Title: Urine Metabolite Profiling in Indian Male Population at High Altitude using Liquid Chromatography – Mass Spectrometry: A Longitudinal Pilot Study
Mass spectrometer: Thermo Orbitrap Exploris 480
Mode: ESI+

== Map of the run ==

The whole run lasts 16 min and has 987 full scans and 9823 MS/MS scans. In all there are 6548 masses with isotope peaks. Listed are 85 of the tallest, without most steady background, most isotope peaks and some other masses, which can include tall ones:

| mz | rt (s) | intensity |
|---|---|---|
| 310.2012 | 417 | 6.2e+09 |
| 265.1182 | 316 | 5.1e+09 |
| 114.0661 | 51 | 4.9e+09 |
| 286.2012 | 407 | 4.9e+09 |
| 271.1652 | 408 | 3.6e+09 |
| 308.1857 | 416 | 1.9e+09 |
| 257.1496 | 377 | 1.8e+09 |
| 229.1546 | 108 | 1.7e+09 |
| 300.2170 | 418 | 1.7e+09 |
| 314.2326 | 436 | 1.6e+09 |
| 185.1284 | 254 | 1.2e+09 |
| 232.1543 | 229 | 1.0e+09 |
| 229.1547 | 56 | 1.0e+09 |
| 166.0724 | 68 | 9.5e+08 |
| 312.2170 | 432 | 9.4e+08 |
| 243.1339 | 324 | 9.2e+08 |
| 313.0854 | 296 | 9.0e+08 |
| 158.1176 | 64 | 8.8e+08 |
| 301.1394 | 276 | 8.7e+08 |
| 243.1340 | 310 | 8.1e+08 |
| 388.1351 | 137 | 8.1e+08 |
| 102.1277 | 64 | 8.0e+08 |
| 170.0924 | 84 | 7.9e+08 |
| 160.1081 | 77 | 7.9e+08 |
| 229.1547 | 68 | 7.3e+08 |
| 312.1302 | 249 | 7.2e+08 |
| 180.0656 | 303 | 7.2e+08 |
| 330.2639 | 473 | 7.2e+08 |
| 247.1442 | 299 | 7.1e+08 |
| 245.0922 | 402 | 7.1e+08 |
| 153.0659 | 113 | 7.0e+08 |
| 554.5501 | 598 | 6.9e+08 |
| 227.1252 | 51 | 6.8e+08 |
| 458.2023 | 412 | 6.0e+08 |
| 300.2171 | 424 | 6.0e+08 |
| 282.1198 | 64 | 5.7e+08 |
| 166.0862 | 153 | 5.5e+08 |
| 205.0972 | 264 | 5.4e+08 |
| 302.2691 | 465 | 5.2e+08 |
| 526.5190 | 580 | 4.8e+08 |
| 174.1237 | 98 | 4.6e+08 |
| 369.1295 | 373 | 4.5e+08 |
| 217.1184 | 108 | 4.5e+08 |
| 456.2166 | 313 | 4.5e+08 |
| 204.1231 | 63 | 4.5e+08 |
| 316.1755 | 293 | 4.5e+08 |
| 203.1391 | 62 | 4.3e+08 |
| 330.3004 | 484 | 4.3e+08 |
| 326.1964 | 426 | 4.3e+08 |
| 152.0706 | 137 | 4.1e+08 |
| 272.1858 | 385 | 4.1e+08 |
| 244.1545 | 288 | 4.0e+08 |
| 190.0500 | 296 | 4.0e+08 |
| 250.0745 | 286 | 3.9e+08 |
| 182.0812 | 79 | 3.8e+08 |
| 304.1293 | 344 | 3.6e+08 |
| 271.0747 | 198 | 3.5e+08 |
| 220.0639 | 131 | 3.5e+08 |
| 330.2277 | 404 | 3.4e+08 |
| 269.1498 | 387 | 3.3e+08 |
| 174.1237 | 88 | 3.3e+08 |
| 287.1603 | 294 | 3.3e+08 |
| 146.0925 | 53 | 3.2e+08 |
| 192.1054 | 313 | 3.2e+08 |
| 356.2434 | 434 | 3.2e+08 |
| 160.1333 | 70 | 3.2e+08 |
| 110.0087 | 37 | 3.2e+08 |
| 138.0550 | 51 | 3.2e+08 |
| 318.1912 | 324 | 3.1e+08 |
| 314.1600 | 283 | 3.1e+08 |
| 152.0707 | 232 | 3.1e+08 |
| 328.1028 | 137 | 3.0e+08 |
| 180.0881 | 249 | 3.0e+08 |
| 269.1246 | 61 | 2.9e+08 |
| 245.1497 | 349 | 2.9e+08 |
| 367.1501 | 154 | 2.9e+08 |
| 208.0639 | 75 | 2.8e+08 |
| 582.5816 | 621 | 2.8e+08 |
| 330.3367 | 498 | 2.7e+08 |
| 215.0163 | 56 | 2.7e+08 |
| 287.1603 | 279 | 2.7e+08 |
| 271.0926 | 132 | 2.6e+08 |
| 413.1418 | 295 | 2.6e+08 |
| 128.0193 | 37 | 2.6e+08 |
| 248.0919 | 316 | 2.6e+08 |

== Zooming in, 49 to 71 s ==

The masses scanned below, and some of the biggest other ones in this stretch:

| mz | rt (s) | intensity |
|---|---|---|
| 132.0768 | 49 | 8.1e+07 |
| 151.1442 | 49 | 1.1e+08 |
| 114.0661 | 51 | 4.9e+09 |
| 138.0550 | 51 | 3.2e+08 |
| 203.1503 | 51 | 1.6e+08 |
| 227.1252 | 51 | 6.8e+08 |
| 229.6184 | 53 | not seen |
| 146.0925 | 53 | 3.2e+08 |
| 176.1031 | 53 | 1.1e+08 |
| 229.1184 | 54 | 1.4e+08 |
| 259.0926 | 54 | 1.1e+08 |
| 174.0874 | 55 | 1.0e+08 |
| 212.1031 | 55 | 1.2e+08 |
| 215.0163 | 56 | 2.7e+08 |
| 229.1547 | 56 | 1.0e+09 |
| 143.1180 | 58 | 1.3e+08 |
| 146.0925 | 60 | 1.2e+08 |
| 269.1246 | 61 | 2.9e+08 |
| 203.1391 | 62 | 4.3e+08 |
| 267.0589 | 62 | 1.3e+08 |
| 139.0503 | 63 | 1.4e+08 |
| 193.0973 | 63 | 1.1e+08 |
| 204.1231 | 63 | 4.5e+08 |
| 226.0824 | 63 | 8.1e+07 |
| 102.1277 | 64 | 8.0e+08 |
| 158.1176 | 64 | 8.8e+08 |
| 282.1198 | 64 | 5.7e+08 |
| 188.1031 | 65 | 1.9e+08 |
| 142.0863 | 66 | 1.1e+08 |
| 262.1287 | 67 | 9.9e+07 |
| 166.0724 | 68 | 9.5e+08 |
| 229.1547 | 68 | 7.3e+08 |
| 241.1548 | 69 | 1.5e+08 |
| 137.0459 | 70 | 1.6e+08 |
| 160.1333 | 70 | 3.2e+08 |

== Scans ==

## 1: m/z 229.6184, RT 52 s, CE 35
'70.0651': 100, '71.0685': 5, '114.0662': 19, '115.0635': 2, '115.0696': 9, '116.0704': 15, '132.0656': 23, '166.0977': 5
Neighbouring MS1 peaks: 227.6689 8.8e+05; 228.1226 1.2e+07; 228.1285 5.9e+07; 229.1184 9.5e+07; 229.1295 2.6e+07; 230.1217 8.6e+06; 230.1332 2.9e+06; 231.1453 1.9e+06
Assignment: Not annotated.

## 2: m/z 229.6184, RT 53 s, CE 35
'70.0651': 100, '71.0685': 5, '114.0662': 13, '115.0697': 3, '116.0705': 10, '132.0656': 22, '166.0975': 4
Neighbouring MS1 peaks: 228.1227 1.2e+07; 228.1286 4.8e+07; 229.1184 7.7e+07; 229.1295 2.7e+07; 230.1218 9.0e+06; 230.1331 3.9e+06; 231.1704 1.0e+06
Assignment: Not annotated.

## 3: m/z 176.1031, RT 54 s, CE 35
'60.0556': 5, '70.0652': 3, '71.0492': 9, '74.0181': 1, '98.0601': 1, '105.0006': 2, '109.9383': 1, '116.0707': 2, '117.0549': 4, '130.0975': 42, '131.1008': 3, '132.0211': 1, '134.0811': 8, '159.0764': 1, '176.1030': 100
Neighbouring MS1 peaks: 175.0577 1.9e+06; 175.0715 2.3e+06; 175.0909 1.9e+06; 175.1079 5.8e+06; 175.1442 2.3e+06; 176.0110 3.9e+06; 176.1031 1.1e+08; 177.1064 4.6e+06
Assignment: Tentatively 5-Guanidino-2-hydroxypentanoic acid, N=C(N)NCCCC(O)C(=O)O (C6H13N3O3, [M+H]+).
Candidates for C6H13N3O3 [M+H]+, with the chance of each:
5-Guanidino-2-hydroxypentanoic acid, N=C(N)NCCCC(O)C(=O)O: 0.59
not listed: 0.41
Peak formulas, by exact mass:
176.1030 = C6H14N3O3+ (precursor)
134.0811 = C5H12NO3+
130.0975 = C5H12N3O+
117.0549 = C5H9O3+
71.0492 = C4H7O+
70.0652 = C4H8N+

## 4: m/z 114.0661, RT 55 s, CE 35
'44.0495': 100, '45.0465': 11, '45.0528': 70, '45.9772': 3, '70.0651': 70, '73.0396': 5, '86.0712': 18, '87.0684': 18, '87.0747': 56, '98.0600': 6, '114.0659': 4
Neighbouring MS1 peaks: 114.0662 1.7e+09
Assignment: Ion formula C4H8N3O+; adduct and structure open. May be an in-source fragment.

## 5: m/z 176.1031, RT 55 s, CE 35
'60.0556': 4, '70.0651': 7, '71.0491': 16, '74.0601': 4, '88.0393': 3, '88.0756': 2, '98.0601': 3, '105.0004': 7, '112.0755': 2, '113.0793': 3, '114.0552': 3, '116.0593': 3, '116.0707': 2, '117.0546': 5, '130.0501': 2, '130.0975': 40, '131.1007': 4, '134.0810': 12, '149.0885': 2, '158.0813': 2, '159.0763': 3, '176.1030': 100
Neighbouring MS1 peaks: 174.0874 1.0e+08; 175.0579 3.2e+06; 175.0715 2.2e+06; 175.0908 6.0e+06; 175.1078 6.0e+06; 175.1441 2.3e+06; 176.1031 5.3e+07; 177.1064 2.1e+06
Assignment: Tentatively 5-Guanidino-2-hydroxypentanoic acid, N=C(N)NCCCC(O)C(=O)O (C6H13N3O3, [M+H]+).
Candidates for C6H13N3O3 [M+H]+, with the chance of each:
5-Guanidino-2-hydroxypentanoic acid, N=C(N)NCCCC(O)C(=O)O: 0.53
4-(diaminomethylideneamino)-2-hydroxypentanoic acid, CC(CC(O)C(=O)O)N=C(N)N: 0.04
not listed: 0.43
Peak formulas, by exact mass:
176.1030 = C6H14N3O3+ (precursor)
159.0763 = C6H11N2O3+
134.0810 = C5H12NO3+
130.0975 = C5H12N3O+
117.0546 = C5H9O3+
116.0707 = C5H10NO2+
114.0552 = C5H8NO2+
98.0601 = C5H8NO+
88.0756 = C4H10NO+
88.0393 = C3H6NO2+
74.0601 = C3H8NO+
71.0491 = C4H7O+
70.0651 = C4H8N+

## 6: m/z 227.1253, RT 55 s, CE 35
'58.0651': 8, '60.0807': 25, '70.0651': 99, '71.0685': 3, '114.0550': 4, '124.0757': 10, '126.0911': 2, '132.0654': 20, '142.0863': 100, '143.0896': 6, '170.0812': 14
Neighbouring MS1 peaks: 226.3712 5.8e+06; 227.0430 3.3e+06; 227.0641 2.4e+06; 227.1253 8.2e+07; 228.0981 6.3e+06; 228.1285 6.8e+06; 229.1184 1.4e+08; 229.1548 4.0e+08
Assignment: Tentatively Creatinine, CN1CC(=O)NC1=N (C4H7N3O, [2M+H]+). This ion alone may not settle the call.
Peak formulas, by exact mass:
114.0550 = C5H8NO2+
70.0651 = C4H8N+
60.0807 = C3H10N+
58.0651 = C3H8N+

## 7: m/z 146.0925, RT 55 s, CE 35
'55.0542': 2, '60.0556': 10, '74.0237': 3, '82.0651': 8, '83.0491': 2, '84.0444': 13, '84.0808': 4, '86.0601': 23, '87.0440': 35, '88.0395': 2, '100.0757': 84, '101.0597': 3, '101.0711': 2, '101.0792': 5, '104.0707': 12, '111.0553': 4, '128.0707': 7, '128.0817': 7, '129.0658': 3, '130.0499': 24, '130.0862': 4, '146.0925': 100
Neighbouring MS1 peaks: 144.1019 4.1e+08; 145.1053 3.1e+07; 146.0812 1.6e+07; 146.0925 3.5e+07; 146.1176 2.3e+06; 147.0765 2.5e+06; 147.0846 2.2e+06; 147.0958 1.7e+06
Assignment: C5H12N3O2+; most likely C5H11N3O2 as [M+H]+. No structure assigned.

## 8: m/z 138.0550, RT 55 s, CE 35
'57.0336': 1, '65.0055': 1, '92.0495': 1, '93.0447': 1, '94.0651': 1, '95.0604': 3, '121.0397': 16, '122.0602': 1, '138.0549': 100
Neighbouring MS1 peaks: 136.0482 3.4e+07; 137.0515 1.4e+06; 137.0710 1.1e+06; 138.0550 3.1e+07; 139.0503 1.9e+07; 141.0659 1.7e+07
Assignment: Ion formula probably C7H8NO2+.

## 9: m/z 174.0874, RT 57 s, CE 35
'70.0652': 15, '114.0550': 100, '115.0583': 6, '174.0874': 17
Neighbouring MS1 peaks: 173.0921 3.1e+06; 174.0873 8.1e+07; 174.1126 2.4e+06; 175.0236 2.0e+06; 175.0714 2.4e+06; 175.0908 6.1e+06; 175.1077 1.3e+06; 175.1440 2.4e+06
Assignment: Tentatively 2-oxoarginine, N=C(N)NCCCC(=O)C(=O)O (C6H11N3O3, [M+H]+). Likely class: Carboxylic acids and derivatives.
Candidates for C6H11N3O3 [M+H]+, with the chance of each:
2-oxoarginine, N=C(N)NCCCC(=O)C(=O)O: 0.69
not listed: 0.31
Peak formulas, by exact mass:
174.0874 = C6H12N3O3+ (precursor)
114.0550 = C5H8NO2+
70.0652 = C4H8N+

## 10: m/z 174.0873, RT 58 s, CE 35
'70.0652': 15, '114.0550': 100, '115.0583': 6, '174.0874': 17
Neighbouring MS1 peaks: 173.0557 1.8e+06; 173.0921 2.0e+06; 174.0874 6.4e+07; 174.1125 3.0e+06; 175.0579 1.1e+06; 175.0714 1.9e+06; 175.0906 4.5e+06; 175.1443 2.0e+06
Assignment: Tentatively 2-oxoarginine, N=C(N)NCCCC(=O)C(=O)O (C6H11N3O3, [M+H]+). Likely class: Carboxylic acids and derivatives.
Candidates for C6H11N3O3 [M+H]+, with the chance of each:
2-oxoarginine, N=C(N)NCCCC(=O)C(=O)O: 0.69
not listed: 0.31
Peak formulas, by exact mass:
174.0874 = C6H12N3O3+ (precursor)
114.0550 = C5H8NO2+
70.0652 = C4H8N+

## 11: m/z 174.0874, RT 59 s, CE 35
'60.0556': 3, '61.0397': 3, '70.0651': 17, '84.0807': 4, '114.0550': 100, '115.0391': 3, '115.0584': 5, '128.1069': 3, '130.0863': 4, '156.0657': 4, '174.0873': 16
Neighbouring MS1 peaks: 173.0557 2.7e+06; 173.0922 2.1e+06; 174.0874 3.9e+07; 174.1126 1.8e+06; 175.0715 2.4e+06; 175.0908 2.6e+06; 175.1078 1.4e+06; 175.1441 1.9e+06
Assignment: Tentatively 2-oxoarginine, N=C(N)NCCCC(=O)C(=O)O (C6H11N3O3, [M+H]+). Likely class: Carboxylic acids and derivatives.
Candidates for C6H11N3O3 [M+H]+, with the chance of each:
2-oxoarginine, N=C(N)NCCCC(=O)C(=O)O: 0.68
not listed: 0.32
Peak formulas, by exact mass:
174.0873 = C6H12N3O3+ (precursor)
114.0550 = C5H8NO2+
84.0807 = C5H10N+
70.0651 = C4H8N+

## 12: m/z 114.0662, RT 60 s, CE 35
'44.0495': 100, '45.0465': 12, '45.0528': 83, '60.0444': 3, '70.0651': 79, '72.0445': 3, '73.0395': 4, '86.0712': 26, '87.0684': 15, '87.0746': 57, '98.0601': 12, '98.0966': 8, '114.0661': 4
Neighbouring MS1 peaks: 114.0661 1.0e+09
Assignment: Comes out with scan 6, and the two masses fit one molecule, C4H7N3O, as [2M+H]+ there and [M+H]+ here. [M+H]+ of C4H7N3O; a weak lead is Creatinine, CN1CC(=O)NC1=N or something close to it.

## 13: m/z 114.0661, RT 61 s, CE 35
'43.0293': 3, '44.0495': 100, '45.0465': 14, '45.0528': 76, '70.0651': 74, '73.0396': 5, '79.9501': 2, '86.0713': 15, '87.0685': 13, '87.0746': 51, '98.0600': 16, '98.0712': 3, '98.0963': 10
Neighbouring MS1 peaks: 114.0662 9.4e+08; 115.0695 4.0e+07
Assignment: Elutes with scan 6, and the two masses fit one molecule, C4H7N3O, as [2M+H]+ there and [M+H]+ here. [M+H]+ of C4H7N3O; a weak lead is Creatinine, CN1CC(=O)NC1=N or something close to it.

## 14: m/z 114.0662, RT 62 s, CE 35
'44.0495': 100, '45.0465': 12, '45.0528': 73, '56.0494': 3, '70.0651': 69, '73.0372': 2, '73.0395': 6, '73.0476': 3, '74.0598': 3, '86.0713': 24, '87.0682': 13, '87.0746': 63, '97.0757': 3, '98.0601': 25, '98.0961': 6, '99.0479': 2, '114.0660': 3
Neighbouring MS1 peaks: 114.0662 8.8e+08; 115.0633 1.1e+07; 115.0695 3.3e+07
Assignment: Elutes with scan 6, and the two masses fit one molecule, C4H7N3O, as [2M+H]+ there and [M+H]+ here. [M+H]+ of C4H7N3O; a weak lead is Creatinine, CN1CC(=O)NC1=N or something close to it.

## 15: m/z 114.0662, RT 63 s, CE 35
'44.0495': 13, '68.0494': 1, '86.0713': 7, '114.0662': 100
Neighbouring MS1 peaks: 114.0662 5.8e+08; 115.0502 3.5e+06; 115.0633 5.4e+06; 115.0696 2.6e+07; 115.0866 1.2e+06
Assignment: Appears at about the same time as scan 6, and together they fit one molecule, C4H7N3O, as [2M+H]+ there and [M+H]+ here. [M+H]+ of C4H7N3O, probably Creatinine, CN1CC(=O)NC1=N.
Candidates for C4H7N3O [M+H]+, with the chance of each:
Creatinine, CN1CC(=O)NC1=N: 0.85
not listed: 0.15
Peak formulas, by exact mass:
114.0662 = C4H8N3O+ (precursor)
86.0713 = C3H8N3+
44.0495 = C2H6N+

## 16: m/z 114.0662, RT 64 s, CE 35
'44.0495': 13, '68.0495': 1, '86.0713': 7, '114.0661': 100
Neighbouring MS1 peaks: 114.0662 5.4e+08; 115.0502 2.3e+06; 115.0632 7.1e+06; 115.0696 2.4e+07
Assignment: Elutes with scan 6, and the two masses fit one molecule, C4H7N3O, as [2M+H]+ there and [M+H]+ here. [M+H]+ of C4H7N3O, probably Creatinine, CN1CC(=O)NC1=N.
Candidates for C4H7N3O [M+H]+, with the chance of each:
Creatinine, CN1CC(=O)NC1=N: 0.85
not listed: 0.15
Peak formulas, by exact mass:
114.0661 = C4H8N3O+ (precursor)
86.0713 = C3H8N3+
44.0495 = C2H6N+

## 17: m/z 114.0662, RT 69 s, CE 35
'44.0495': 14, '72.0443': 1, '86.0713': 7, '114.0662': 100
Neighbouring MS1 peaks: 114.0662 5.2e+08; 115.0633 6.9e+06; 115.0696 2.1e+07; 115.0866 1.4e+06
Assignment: This mass peaks at the same time as that of scan 6, and the two masses fit one molecule, C4H7N3O, as [2M+H]+ there and [M+H]+ here. That would make the ion C4H8N3O+.
Candidates for C4H7N3O [M+H]+, with the chance of each:
Creatinine, CN1CC(=O)NC1=N: 0.36
not listed: 0.64
Peak formulas, by exact mass:
114.0662 = C4H8N3O+ (precursor)
86.0713 = C3H8N3+
72.0443 = C3H6NO+
44.0495 = C2H6N+

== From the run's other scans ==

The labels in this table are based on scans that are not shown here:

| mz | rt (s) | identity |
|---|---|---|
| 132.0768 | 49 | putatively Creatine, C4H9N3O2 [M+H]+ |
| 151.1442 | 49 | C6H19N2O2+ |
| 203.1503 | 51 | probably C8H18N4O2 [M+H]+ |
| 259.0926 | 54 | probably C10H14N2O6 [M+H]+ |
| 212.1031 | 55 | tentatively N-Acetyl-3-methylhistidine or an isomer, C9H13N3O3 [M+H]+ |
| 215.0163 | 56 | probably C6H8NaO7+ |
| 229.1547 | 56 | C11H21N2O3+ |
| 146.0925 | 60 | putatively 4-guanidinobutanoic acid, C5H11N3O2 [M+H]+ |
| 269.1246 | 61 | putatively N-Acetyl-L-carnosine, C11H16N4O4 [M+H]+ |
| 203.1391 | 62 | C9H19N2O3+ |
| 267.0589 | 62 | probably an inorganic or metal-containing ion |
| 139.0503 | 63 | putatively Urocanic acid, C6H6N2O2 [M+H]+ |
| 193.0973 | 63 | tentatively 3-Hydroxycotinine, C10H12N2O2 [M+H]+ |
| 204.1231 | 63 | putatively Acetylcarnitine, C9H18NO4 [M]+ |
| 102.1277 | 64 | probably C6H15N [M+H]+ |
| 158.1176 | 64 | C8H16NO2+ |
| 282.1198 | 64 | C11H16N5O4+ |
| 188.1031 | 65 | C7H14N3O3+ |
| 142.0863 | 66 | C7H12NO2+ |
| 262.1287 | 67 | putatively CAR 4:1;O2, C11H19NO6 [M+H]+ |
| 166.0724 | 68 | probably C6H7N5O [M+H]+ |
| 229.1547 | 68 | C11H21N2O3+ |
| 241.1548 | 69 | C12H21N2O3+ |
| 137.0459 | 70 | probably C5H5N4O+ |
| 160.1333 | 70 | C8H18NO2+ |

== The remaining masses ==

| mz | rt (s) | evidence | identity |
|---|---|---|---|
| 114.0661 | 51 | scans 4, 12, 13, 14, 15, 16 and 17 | likely Creatinine, C4H7N3O [M+H]+ |
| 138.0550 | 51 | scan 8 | tentatively C7H8NO2+ |
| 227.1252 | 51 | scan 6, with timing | probably [2M+H]+ of the molecule that gives 114.0661 (likely Creatinine) |
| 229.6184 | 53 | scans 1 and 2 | unlabelled |
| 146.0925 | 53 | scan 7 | probably C5H11N3O2 [M+H]+ |
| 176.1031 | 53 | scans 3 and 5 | tentatively 5-Guanidino-2-hydroxypentanoic acid, C6H13N3O3 [M+H]+ |
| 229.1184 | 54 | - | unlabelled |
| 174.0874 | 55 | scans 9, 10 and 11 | tentatively 2-oxoarginine, C6H11N3O3 [M+H]+ |
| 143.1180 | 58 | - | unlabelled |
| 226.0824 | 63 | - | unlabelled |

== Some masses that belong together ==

- At 51 s, 2 masses probably come from one molecule, likely Creatinine (C4H7N3O): 114.0661 [M+H]+ and 227.1252 [2M+H]+.